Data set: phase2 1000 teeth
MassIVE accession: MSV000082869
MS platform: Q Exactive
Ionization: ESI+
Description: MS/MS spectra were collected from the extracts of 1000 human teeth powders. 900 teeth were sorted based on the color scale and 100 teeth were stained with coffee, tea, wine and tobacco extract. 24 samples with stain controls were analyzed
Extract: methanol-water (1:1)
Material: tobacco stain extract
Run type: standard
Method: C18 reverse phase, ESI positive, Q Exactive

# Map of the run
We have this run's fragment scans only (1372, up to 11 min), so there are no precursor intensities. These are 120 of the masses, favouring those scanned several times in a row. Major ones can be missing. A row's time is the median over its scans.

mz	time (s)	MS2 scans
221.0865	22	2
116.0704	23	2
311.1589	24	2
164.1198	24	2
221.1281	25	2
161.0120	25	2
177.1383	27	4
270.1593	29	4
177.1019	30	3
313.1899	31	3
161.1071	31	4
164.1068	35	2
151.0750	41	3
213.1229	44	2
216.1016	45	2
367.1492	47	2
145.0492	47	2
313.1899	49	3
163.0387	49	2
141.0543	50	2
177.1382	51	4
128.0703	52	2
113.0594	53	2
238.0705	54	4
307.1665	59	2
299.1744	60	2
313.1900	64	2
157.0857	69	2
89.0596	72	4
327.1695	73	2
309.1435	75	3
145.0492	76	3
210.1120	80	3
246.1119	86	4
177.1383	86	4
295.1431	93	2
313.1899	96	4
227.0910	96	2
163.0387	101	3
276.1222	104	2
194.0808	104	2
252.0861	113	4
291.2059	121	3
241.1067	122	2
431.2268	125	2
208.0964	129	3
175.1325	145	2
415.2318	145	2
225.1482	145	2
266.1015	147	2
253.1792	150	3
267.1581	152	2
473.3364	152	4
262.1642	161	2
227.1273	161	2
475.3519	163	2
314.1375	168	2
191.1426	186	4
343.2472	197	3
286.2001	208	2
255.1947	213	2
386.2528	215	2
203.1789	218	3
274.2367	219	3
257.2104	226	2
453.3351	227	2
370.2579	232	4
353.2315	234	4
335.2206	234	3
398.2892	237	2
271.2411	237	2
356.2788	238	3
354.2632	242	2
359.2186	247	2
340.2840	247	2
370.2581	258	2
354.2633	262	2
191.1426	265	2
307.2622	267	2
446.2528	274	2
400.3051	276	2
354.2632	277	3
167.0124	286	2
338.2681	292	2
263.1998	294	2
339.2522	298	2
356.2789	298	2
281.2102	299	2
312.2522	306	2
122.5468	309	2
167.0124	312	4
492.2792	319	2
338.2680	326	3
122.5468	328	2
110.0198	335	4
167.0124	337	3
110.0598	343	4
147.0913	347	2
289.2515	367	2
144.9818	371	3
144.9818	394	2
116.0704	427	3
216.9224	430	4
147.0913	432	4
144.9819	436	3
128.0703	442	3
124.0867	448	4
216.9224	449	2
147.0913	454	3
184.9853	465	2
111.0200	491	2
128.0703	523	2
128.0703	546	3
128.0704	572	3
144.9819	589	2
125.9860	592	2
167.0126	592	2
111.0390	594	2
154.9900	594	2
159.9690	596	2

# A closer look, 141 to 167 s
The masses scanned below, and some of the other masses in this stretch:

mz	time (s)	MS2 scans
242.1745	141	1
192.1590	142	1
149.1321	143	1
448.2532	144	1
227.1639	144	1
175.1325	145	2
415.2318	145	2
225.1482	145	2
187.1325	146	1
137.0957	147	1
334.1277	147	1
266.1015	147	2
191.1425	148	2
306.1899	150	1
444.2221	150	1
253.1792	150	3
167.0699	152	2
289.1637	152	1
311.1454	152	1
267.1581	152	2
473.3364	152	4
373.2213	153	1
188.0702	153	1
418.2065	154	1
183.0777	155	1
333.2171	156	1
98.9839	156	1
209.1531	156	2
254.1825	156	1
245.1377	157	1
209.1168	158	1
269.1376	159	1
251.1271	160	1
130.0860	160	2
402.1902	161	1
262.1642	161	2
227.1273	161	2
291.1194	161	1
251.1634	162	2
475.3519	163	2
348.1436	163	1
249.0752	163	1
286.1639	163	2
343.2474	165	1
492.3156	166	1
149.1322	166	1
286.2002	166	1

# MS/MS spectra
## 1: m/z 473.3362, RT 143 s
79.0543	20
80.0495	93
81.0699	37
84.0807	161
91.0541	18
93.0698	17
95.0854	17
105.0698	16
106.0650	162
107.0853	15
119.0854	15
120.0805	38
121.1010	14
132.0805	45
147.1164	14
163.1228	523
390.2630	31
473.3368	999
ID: Tentative composition C28H45N2O4+. (p = 0.79).
Peak formulas, by exact mass: 80.0495 C5H6N+; 81.0699 C6H9+; 84.0807 C5H10N+; 106.0650 C7H8N+; 120.0805 C8H10N+; 132.0805 C9H10N+; 163.1228 C10H15N2+; 390.2630 C23H36NO4+; 473.3368 precursor

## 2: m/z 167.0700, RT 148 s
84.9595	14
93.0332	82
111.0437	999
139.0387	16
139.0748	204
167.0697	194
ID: Likely 3-Ethoxy-4-hydroxybenzaldehyde, CCOc1cc(C=O)ccc1O (C9H10O3, [M+H]+). (p = 0.76).
Possible structures for C9H10O3 [M+H]+ (probability): 3-Ethoxy-4-hydroxybenzaldehyde, CCOc1cc(C=O)ccc1O: 0.76; not listed: 0.24
Peak formulas, by exact mass: 93.0332 C6H5O+; 111.0437 C6H7O2+; 139.0748 C8H11O2+; 167.0697 precursor

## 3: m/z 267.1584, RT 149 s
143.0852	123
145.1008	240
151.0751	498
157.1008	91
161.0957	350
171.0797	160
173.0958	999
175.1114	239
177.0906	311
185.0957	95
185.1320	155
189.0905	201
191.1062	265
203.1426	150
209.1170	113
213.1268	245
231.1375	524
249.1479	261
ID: Ion formula C15H23O4+; adduct and structure open. (p = 1.00). Class: Prenol lipids.
Peak formulas, by exact mass: 143.0852 C11H11+; 145.1008 C11H13+; 151.0751 C9H11O2+; 157.1008 C12H13+; 161.0957 C11H13O+; 171.0797 C12H11O+; 173.0958 C12H13O+; 175.1114 C12H15O+; 177.0906 C11H13O2+; 185.0957 C13H13O+; 185.1320 C14H17+; 189.0905 C12H13O2+; 191.1062 C12H15O2+; 203.1426 C14H19O+; 209.1170 C12H17O3+; 213.1268 C15H17O+; 231.1375 C15H19O2+; 249.1479 C15H21O3+

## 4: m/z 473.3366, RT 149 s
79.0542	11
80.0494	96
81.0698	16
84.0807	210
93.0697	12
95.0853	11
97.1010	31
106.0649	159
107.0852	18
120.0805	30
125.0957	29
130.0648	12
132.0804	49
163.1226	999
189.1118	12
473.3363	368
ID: Tentative composition C28H45N2O4+. (p = 0.79).
Peak formulas, by exact mass: 80.0494 C5H6N+; 84.0807 C5H10N+; 106.0649 C7H8N+; 132.0804 C9H10N+; 163.1226 C10H15N2+; 473.3363 precursor

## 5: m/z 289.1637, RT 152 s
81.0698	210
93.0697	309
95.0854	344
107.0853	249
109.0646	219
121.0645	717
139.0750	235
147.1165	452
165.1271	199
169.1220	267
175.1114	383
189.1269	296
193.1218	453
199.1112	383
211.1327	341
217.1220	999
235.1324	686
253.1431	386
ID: Likely formula C14H24O6 ([M+H]+, ion C14H25O6+). (p = 0.99).
Possible structures for C14H24O6 [M+H]+ (probability): 3,10-dihydroxy-4,9-dimethyldodec-6-enedioic acid, CC(CC=CCC(C)C(O)CC(=O)O)C(O)CC(=O)O: 0.30; not listed: 0.70
Peak formulas, by exact mass: 81.0698 C6H9+; 93.0697 C7H9+; 95.0854 C7H11+; 107.0853 C8H11+; 109.0646 C7H9O+; 121.0645 C8H9O+; 139.0750 C8H11O2+; 147.1165 C11H15+; 165.1271 C11H17O+; 169.1220 C10H17O2+; 175.1114 C12H15O+; 189.1269 C13H17O+; 193.1218 C12H17O2+; 199.1112 C14H15O+; 211.1327 C12H19O3+; 217.1220 C14H17O2+; 235.1324 C14H19O3+; 253.1431 C14H21O4+

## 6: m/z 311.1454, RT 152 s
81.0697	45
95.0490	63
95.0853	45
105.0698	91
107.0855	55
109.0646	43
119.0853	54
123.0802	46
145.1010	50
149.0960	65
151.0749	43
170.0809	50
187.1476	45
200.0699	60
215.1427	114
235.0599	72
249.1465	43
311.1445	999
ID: Appears at about the same time as scan 5, and the two masses fit one molecule, C14H24O6, as [M+H]+ there and [M+Na]+ here. Going by this scan only: Small ions: 149.0960 C10H13O+, 145.1010 C11H13+, 123.0802 C8H11O+, 119.0853 C9H11+, 109.0646 C7H9O+, 107.0855 C8H11+, 105.0698 C8H9+, 95.0853 C7H11+, 95.0490 C6H7O+, 81.0697 C6H9+. Formula: undetermined. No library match.

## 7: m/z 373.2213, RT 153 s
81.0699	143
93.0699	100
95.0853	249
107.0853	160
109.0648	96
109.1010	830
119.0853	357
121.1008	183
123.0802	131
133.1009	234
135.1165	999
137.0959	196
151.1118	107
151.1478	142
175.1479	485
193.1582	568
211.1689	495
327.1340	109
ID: Likely formula C19H32O7 ([M+H]+, ion C19H33O7+). (p = 0.96).
Possible structures for C19H32O7 [M+H]+ (probability): CC1=CC(=O)CC(C)(C)C1CCC(C)OC1OC(CO)C(O)C(O)C1O: 0.12; not listed: 0.88
Peak formulas, by exact mass: 81.0699 C6H9+; 93.0699 C7H9+; 95.0853 C7H11+; 107.0853 C8H11+; 109.0648 C7H9O+; 109.1010 C8H13+; 119.0853 C9H11+; 121.1008 C9H13+; 123.0802 C8H11O+; 133.1009 C10H13+; 135.1165 C10H15+; 137.0959 C9H13O+; 151.1118 C10H15O+; 151.1478 C11H19+; 175.1479 C13H19+; 193.1582 C13H21O+; 211.1689 C13H23O2+

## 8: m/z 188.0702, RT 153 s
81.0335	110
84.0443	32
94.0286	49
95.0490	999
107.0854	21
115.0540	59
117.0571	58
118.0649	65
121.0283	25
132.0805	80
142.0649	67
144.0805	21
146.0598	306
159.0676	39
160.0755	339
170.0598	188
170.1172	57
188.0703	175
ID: Ion formula C11H10NO2+; adduct and structure open. (p = 1.00).
Peak formulas, by exact mass: 81.0335 C5H5O+; 94.0286 C5H4NO+; 95.0490 C6H7O+; 115.0540 C9H7+; 118.0649 C8H8N+; 132.0805 C9H10N+; 142.0649 C10H8N+; 146.0598 C9H8NO+; 160.0755 C10H10NO+; 170.0598 C11H8NO+; 188.0703 precursor

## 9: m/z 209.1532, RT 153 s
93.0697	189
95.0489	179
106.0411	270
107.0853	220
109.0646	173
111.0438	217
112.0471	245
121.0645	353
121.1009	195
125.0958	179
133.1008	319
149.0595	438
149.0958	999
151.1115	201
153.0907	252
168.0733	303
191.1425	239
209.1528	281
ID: Likely formula C13H20O2 ([M+H]+, ion C13H21O2+). (p = 0.87).
Peak formulas, by exact mass: 93.0697 C7H9+; 95.0489 C6H7O+; 106.0411 C7H6O+•; 107.0853 C8H11+; 109.0646 C7H9O+; 111.0438 C6H7O2+; 121.0645 C8H9O+; 121.1009 C9H13+; 125.0958 C8H13O+; 133.1008 C10H13+; 149.0958 C10H13O+; 151.1115 C10H15O+; 153.0907 C9H13O2+; 191.1425 C13H19O+; 209.1528 precursor

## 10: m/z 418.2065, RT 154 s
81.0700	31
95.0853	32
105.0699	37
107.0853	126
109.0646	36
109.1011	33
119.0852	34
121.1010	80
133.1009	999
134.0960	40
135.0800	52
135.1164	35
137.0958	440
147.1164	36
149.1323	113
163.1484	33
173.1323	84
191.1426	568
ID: Likely formula C19H28O9 ([M+NH4]+, ion C19H32NO9+). (p = 0.80).
Peak formulas, by exact mass: 107.0853 C8H11+; 121.1010 C9H13+; 133.1009 C10H13+; 135.0800 C9H11O+; 137.0958 C9H13O+; 149.1323 C11H17+; 173.1323 C13H17+; 191.1426 C13H19O+

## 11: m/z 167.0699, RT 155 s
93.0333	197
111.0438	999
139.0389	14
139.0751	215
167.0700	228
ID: Likely 3-Ethoxy-4-hydroxybenzaldehyde, CCOc1cc(C=O)ccc1O (C9H10O3, [M+H]+). (p = 0.76).
Possible structures for C9H10O3 [M+H]+ (probability): 3-Ethoxy-4-hydroxybenzaldehyde, CCOc1cc(C=O)ccc1O: 0.76; not listed: 0.24
Peak formulas, by exact mass: 93.0333 C6H5O+; 111.0438 C6H7O2+; 139.0751 C8H11O2+; 167.0700 precursor

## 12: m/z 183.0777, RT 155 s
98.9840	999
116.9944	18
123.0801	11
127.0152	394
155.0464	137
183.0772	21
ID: Best structure, with high confidence: Triethyl phosphate, CCOP(=O)(OCC)OCC (C6H15O4P, [M+H]+). (p = 0.98). Class: Organic phosphoric acids and derivatives.
Possible structures for C6H15O4P [M+H]+ (probability): Triethyl phosphate, CCOP(=O)(OCC)OCC: 0.98; not listed: 0.02
Peak formulas, by exact mass: 98.9840 H4O4P+; 127.0152 C2H8O4P+; 155.0464 C4H12O4P+; 183.0772 precursor

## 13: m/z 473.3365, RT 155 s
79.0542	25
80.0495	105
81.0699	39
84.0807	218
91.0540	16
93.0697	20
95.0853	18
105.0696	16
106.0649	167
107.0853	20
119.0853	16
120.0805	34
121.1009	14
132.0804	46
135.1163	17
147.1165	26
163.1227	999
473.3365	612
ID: Tentative composition C28H45N2O4+. (p = 0.79).
Peak formulas, by exact mass: 80.0495 C5H6N+; 84.0807 C5H10N+; 106.0649 C7H8N+; 132.0804 C9H10N+; 163.1227 C10H15N2+; 473.3365 precursor

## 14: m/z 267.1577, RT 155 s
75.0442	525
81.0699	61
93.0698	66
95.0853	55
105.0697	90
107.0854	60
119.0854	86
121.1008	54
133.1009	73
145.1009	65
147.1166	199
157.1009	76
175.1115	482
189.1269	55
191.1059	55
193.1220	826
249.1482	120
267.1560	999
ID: Losses from the precursor: H2O to 249.1482. Formula candidates: C15H23O4+, score 0.85. If C15H23O4+: fragment formulas: 249.1482 C15H21O3+, 193.1220 C12H17O2+, 191.1059 C12H15O2+, 189.1269 C13H17O+, 175.1115 C12H15O+, 157.1009 C12H13+, 147.1166 C11H15+, 145.1009 C11H13+, 133.1009 C10H13+, 121.1008 C9H13+, 119.0854 C9H11+, 107.0854 C8H11+, 105.0697 C8H9+, 95.0853 C7H11+, 93.0698 C7H9+, 81.0699 C6H9+, 75.0442 C3H7O2+. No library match. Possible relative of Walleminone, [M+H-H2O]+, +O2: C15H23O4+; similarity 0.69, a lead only.

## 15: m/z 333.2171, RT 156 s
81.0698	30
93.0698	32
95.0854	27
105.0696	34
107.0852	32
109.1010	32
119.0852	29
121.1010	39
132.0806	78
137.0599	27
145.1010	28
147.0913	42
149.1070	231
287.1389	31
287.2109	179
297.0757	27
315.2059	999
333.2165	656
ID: Tentative composition C19H29N2O3+. (p = 0.83).
Peak formulas, by exact mass: 132.0806 C9H10N+; 147.0913 C9H11N2+; 149.1070 C9H13N2+; 287.2109 C18H27N2O+; 315.2059 C19H27N2O2+; 333.2165 precursor

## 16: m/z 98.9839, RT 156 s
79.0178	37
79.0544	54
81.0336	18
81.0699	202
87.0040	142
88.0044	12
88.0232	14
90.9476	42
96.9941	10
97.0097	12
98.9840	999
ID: Formula: undetermined. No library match.

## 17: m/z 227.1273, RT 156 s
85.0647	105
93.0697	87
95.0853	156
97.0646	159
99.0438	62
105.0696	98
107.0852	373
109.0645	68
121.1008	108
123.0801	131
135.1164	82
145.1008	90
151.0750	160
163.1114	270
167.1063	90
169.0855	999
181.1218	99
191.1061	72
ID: Ion formula C12H19O4+; adduct and structure open. (p = 1.00).
Peak formulas, by exact mass: 85.0647 C5H9O+; 93.0697 C7H9+; 95.0853 C7H11+; 97.0646 C6H9O+; 99.0438 C5H7O2+; 105.0696 C8H9+; 107.0852 C8H11+; 109.0645 C7H9O+; 121.1008 C9H13+; 123.0801 C8H11O+; 135.1164 C10H15+; 145.1008 C11H13+; 151.0750 C9H11O2+; 163.1114 C11H15O+; 167.1063 C10H15O2+; 169.0855 C9H13O3+; 181.1218 C11H17O2+; 191.1061 C12H15O2+

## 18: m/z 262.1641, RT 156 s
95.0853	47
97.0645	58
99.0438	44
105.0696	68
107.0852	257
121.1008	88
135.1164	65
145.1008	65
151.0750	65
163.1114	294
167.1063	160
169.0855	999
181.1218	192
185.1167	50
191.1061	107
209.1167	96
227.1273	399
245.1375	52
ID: Likely formula C12H20O5 ([M+NH4]+, ion C12H24NO5+). (p = 0.98).
Peak formulas, by exact mass: 95.0853 C7H11+; 97.0645 C6H9O+; 99.0438 C5H7O2+; 105.0696 C8H9+; 107.0852 C8H11+; 121.1008 C9H13+; 135.1164 C10H15+; 145.1008 C11H13+; 151.0750 C9H11O2+; 163.1114 C11H15O+; 167.1063 C10H15O2+; 169.0855 C9H13O3+; 181.1218 C11H17O2+; 185.1167 C10H17O3+; 191.1061 C12H15O2+; 209.1167 C12H17O3+; 227.1273 C12H19O4+; 245.1375 C12H21O5+

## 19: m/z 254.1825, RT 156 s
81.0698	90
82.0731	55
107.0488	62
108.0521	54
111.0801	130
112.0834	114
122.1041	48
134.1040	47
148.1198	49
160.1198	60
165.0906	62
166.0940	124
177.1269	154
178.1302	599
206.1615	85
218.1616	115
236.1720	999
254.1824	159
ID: Tentative composition C15H25O3+. The selected precursor is its M+1 isotope peak.

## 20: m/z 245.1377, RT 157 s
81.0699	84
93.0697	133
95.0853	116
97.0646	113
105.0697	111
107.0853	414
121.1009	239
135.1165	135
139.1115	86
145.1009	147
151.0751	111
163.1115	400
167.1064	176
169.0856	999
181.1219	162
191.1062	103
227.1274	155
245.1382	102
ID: Elutes with scan 18, and together they fit one molecule, C12H20O5, as [M+NH4]+ there and [M+H]+ here. That would make the ion C12H21O5+.
Peak formulas, by exact mass: 81.0699 C6H9+; 93.0697 C7H9+; 95.0853 C7H11+; 97.0646 C6H9O+; 105.0697 C8H9+; 107.0853 C8H11+; 121.1009 C9H13+; 135.1165 C10H15+; 139.1115 C9H15O+; 145.1009 C11H13+; 151.0751 C9H11O2+; 163.1115 C11H15O+; 167.1064 C10H15O2+; 169.0856 C9H13O3+; 181.1219 C11H17O2+; 191.1062 C12H15O2+; 227.1274 C12H19O4+; 245.1382 precursor

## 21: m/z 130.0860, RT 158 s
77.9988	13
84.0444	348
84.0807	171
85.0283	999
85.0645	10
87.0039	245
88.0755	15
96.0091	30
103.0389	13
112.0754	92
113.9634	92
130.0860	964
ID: Ion formula C6H12NO2+; adduct and structure open. (p = 1.00).
Peak formulas, by exact mass: 84.0444 C4H6NO+; 84.0807 C5H10N+; 85.0283 C4H5O2+; 112.0754 C6H10NO+; 130.0860 precursor

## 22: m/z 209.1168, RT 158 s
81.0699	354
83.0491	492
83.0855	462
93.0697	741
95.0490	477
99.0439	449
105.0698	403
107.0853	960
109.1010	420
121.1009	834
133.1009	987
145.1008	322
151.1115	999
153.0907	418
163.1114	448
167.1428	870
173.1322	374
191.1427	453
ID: Elutes with scan 18, and together they fit one molecule, C12H20O5, as [M+NH4]+ there and [M+H-2H2O]+ here. So this ion is probably C12H17O3+.
Peak formulas, by exact mass: 81.0699 C6H9+; 83.0491 C5H7O+; 83.0855 C6H11+; 93.0697 C7H9+; 95.0490 C6H7O+; 99.0439 C5H7O2+; 105.0698 C8H9+; 107.0853 C8H11+; 109.1010 C8H13+; 121.1009 C9H13+; 133.1009 C10H13+; 145.1008 C11H13+; 151.1115 C10H15O+; 153.0907 C9H13O2+; 163.1114 C11H15O+

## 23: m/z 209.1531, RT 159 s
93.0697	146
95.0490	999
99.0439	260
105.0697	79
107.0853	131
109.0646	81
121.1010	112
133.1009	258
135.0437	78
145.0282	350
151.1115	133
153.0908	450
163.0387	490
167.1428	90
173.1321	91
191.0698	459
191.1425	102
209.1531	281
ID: Likely formula C13H20O2 ([M+H]+, ion C13H21O2+). (p = 0.73).
Peak formulas, by exact mass: 93.0697 C7H9+; 95.0490 C6H7O+; 99.0439 C5H7O2+; 105.0697 C8H9+; 107.0853 C8H11+; 109.0646 C7H9O+; 121.1010 C9H13+; 133.1009 C10H13+; 151.1115 C10H15O+; 153.0908 C9H13O2+; 167.1428 C11H19O+; 173.1321 C13H17+; 191.1425 C13H19O+; 209.1531 precursor

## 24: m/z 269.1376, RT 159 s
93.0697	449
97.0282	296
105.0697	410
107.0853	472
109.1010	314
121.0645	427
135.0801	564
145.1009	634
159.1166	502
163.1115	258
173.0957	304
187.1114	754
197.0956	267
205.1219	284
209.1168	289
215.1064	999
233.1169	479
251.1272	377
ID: Ion formula C14H21O5+; adduct and structure open. A better scan would help confirm this. (p = 0.95).
Possible structures for C14H20O5 [M+H]+ (probability): benzo-15-crown-5, c1ccc2c(c1)OCCOCCOCCOCCO2: 0.24; 1-[4-[2-[2-(2-hydroxyethoxy)ethoxy]ethoxy]phenyl]ethanone, CC(=O)c1ccc(OCCOCCOCCO)cc1: 0.04; 1-[3-[2-[2-(2-hydroxyethoxy)ethoxy]ethoxy]phenyl]ethanone, CC(=O)c1cccc(OCCOCCOCCO)c1: 0.03; not listed: 0.69
Peak formulas, by exact mass: 93.0697 C7H9+; 97.0282 C5H5O2+; 105.0697 C8H9+; 107.0853 C8H11+; 109.1010 C8H13+; 121.0645 C8H9O+; 135.0801 C9H11O+; 145.1009 C11H13+; 159.1166 C12H15+; 163.1115 C11H15O+; 173.0957 C12H13O+; 187.1114 C13H15O+; 197.0956 C14H13O+; 205.1219 C13H17O2+; 209.1168 C12H17O3+; 215.1064 C14H15O2+; 233.1169 C14H17O3+; 251.1272 C14H19O4+

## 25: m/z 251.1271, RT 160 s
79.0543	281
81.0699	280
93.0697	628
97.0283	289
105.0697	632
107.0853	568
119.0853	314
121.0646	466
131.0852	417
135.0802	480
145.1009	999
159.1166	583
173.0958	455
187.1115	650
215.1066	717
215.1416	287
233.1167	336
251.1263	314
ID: Ion formula C14H19O4+; adduct and structure open. (p = 1.00).
Peak formulas, by exact mass: 79.0543 C6H7+; 81.0699 C6H9+; 93.0697 C7H9+; 97.0283 C5H5O2+; 105.0697 C8H9+; 107.0853 C8H11+; 119.0853 C9H11+; 121.0646 C8H9O+; 131.0852 C10H11+; 135.0802 C9H11O+; 145.1009 C11H13+; 159.1166 C12H15+; 173.0958 C12H13O+; 187.1115 C13H15O+; 215.1066 C14H15O2+; 233.1167 C14H17O3+; 251.1263 precursor

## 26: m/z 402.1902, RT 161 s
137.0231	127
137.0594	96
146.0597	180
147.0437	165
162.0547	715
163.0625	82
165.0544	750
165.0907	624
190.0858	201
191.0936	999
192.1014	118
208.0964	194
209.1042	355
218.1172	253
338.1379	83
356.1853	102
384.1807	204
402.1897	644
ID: Likely formula C22H27NO6 ([M+H]+, ion C22H28NO6+). (p = 0.99).
Peak formulas, by exact mass: 137.0231 C7H5O3+; 137.0594 C8H9O2+; 146.0597 C9H8NO+; 147.0437 C9H7O2+; 162.0547 C9H8NO2+; 165.0544 C9H9O3+; 165.0907 C10H13O2+; 190.0858 C11H12NO2+; 191.0936 C11H13NO2+•; 192.1014 C11H14NO2+; 208.0964 C11H14NO3+; 209.1042 C11H15NO3+•; 218.1172 C13H16NO2+; 338.1379 C20H20NO4+; 356.1853 C21H26NO4+; 384.1807 C22H26NO5+; 402.1897 precursor

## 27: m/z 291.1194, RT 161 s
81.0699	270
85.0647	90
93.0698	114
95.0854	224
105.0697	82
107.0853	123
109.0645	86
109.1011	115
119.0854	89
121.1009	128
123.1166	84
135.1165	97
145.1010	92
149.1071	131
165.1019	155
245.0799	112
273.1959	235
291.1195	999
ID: Tentative composition C14H20NaO5+. (p = 0.59).
Peak formulas, by exact mass: 81.0699 C6H9+; 85.0647 C5H9O+; 93.0698 C7H9+; 95.0854 C7H11+; 105.0697 C8H9+; 107.0853 C8H11+; 109.0645 C7H9O+; 109.1011 C8H13+; 119.0854 C9H11+; 121.1009 C9H13+; 123.1166 C9H15+; 135.1165 C10H15+; 145.1010 C11H13+; 291.1195 precursor

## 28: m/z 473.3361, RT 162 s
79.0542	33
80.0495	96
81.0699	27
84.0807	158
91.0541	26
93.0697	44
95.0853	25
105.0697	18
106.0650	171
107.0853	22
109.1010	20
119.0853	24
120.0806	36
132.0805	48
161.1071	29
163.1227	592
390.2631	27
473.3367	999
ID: Tentative composition C28H45N2O4+. (p = 0.79).
Peak formulas, by exact mass: 79.0542 C6H7+; 80.0495 C5H6N+; 81.0699 C6H9+; 84.0807 C5H10N+; 91.0541 C7H7+; 93.0697 C7H9+; 95.0853 C7H11+; 106.0650 C7H8N+; 119.0853 C9H11+; 120.0806 C8H10N+; 132.0805 C9H10N+; 161.1071 C10H13N2+; 163.1227 C10H15N2+; 390.2631 C23H36NO4+; 473.3367 precursor

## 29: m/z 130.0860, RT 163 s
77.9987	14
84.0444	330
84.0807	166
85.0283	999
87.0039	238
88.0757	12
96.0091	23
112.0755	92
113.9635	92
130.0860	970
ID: Ion formula C6H12NO2+; adduct and structure open. (p = 1.00).
Peak formulas, by exact mass: 84.0444 C4H6NO+; 84.0807 C5H10N+; 85.0283 C4H5O2+; 112.0755 C6H10NO+; 130.0860 precursor

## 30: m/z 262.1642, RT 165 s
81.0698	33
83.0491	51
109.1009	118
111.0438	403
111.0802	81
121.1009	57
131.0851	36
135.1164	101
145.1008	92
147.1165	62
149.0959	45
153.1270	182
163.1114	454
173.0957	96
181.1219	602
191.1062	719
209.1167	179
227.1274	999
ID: Likely formula C12H20O5 ([M+NH4]+, ion C12H24NO5+). (p = 0.98).
Peak formulas, by exact mass: 83.0491 C5H7O+; 109.1009 C8H13+; 111.0438 C6H7O2+; 111.0802 C7H11O+; 121.1009 C9H13+; 135.1164 C10H15+; 145.1008 C11H13+; 147.1165 C11H15+; 149.0959 C10H13O+; 153.1270 C10H17O+; 163.1114 C11H15O+; 173.0957 C12H13O+; 181.1219 C11H17O2+; 191.1062 C12H15O2+; 209.1167 C12H17O3+; 227.1274 C12H19O4+

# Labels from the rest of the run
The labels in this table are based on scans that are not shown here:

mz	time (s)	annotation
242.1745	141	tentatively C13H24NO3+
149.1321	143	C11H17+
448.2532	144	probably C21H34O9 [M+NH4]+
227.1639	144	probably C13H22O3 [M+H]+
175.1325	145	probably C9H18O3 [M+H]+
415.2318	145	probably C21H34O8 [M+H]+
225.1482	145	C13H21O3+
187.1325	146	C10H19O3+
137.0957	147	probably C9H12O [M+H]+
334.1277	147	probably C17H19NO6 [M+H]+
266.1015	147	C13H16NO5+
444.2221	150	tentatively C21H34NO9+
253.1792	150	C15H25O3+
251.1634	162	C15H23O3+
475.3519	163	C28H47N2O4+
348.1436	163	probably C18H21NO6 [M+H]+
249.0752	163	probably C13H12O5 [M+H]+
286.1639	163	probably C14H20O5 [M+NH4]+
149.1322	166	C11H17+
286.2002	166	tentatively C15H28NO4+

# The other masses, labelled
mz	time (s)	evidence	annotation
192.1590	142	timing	probably [M+NH4]+ of the molecule that gives 175.1325 (C9H18O3)
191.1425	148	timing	probably [M+H-2H2O]+ of the molecule that gives 227.1639 (C13H22O3)
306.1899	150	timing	probably [M+NH4]+ of the molecule that gives 289.1637 (C14H24O6)
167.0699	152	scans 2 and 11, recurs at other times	likely 3-Ethoxy-4-hydroxybenzaldehyde, C9H10O3 [M+H]+ (perhaps background, or a peak's tail)
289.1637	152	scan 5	probably C14H24O6 [M+H]+
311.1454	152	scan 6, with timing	probably [M+Na]+ of the molecule that gives 289.1637 (C14H24O6)
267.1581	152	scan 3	C15H23O4+
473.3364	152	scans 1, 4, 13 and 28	tentatively C28H45N2O4+
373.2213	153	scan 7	probably C19H32O7 [M+H]+
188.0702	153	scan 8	C11H10NO2+
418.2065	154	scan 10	probably C19H28O9 [M+NH4]+
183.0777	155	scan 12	Triethyl phosphate, C6H15O4P [M+H]+, usually a lab contaminant
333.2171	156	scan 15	tentatively C19H29N2O3+
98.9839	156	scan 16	unknown
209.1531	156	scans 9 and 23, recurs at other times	probably C13H20O2 [M+H]+ (perhaps background, or a peak's tail)
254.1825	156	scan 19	perhaps an isotope peak of C15H25O3+
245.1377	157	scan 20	probably C12H20O5 [M+H]+
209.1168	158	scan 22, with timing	probably [M+H-2H2O]+ of the molecule that gives 245.1377 (C12H20O5)
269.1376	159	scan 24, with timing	probably [M+H]+ of the molecule that gives 286.1639 (C14H20O5)
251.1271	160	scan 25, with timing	probably [M+H-H2O]+ of the molecule that gives 286.1639 (C14H20O5)
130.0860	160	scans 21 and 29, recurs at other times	C6H12NO2+ (perhaps background, or a peak's tail)
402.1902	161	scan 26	probably C22H27NO6 [M+H]+
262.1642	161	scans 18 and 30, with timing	probably [M+NH4]+ of the molecule that gives 245.1377 (C12H20O5)
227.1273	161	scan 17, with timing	probably [M+H-H2O]+ of the molecule that gives 245.1377 (C12H20O5)
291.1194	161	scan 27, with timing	probably [M+Na]+ of the molecule that gives 286.1639 (C14H20O5)
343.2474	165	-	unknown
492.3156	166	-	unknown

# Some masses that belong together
- At 144 s, 2 masses probably come from one molecule, C13H22O3: 227.1639 [M+H]+ and 191.1425 [M+H-2H2O]+.
- At 145 s, 2 masses probably come from one molecule, C9H18O3: 175.1325 [M+H]+ and 192.1590 [M+NH4]+.
- At 152 s, 3 masses probably come from one molecule, C14H24O6: 289.1637 [M+H]+, 311.1454 [M+Na]+ and 306.1899 [M+NH4]+.
- At 157 s, 4 masses probably come from one molecule, C12H20O5: 245.1377 [M+H]+, 262.1642 [M+NH4]+, 227.1273 [M+H-H2O]+ and 209.1168 [M+H-2H2O]+.
- At 163 s, 4 masses probably come from one molecule, C14H20O5: 286.1639 [M+NH4]+, 269.1376 [M+H]+, 291.1194 [M+Na]+ and 251.1271 [M+H-H2O]+.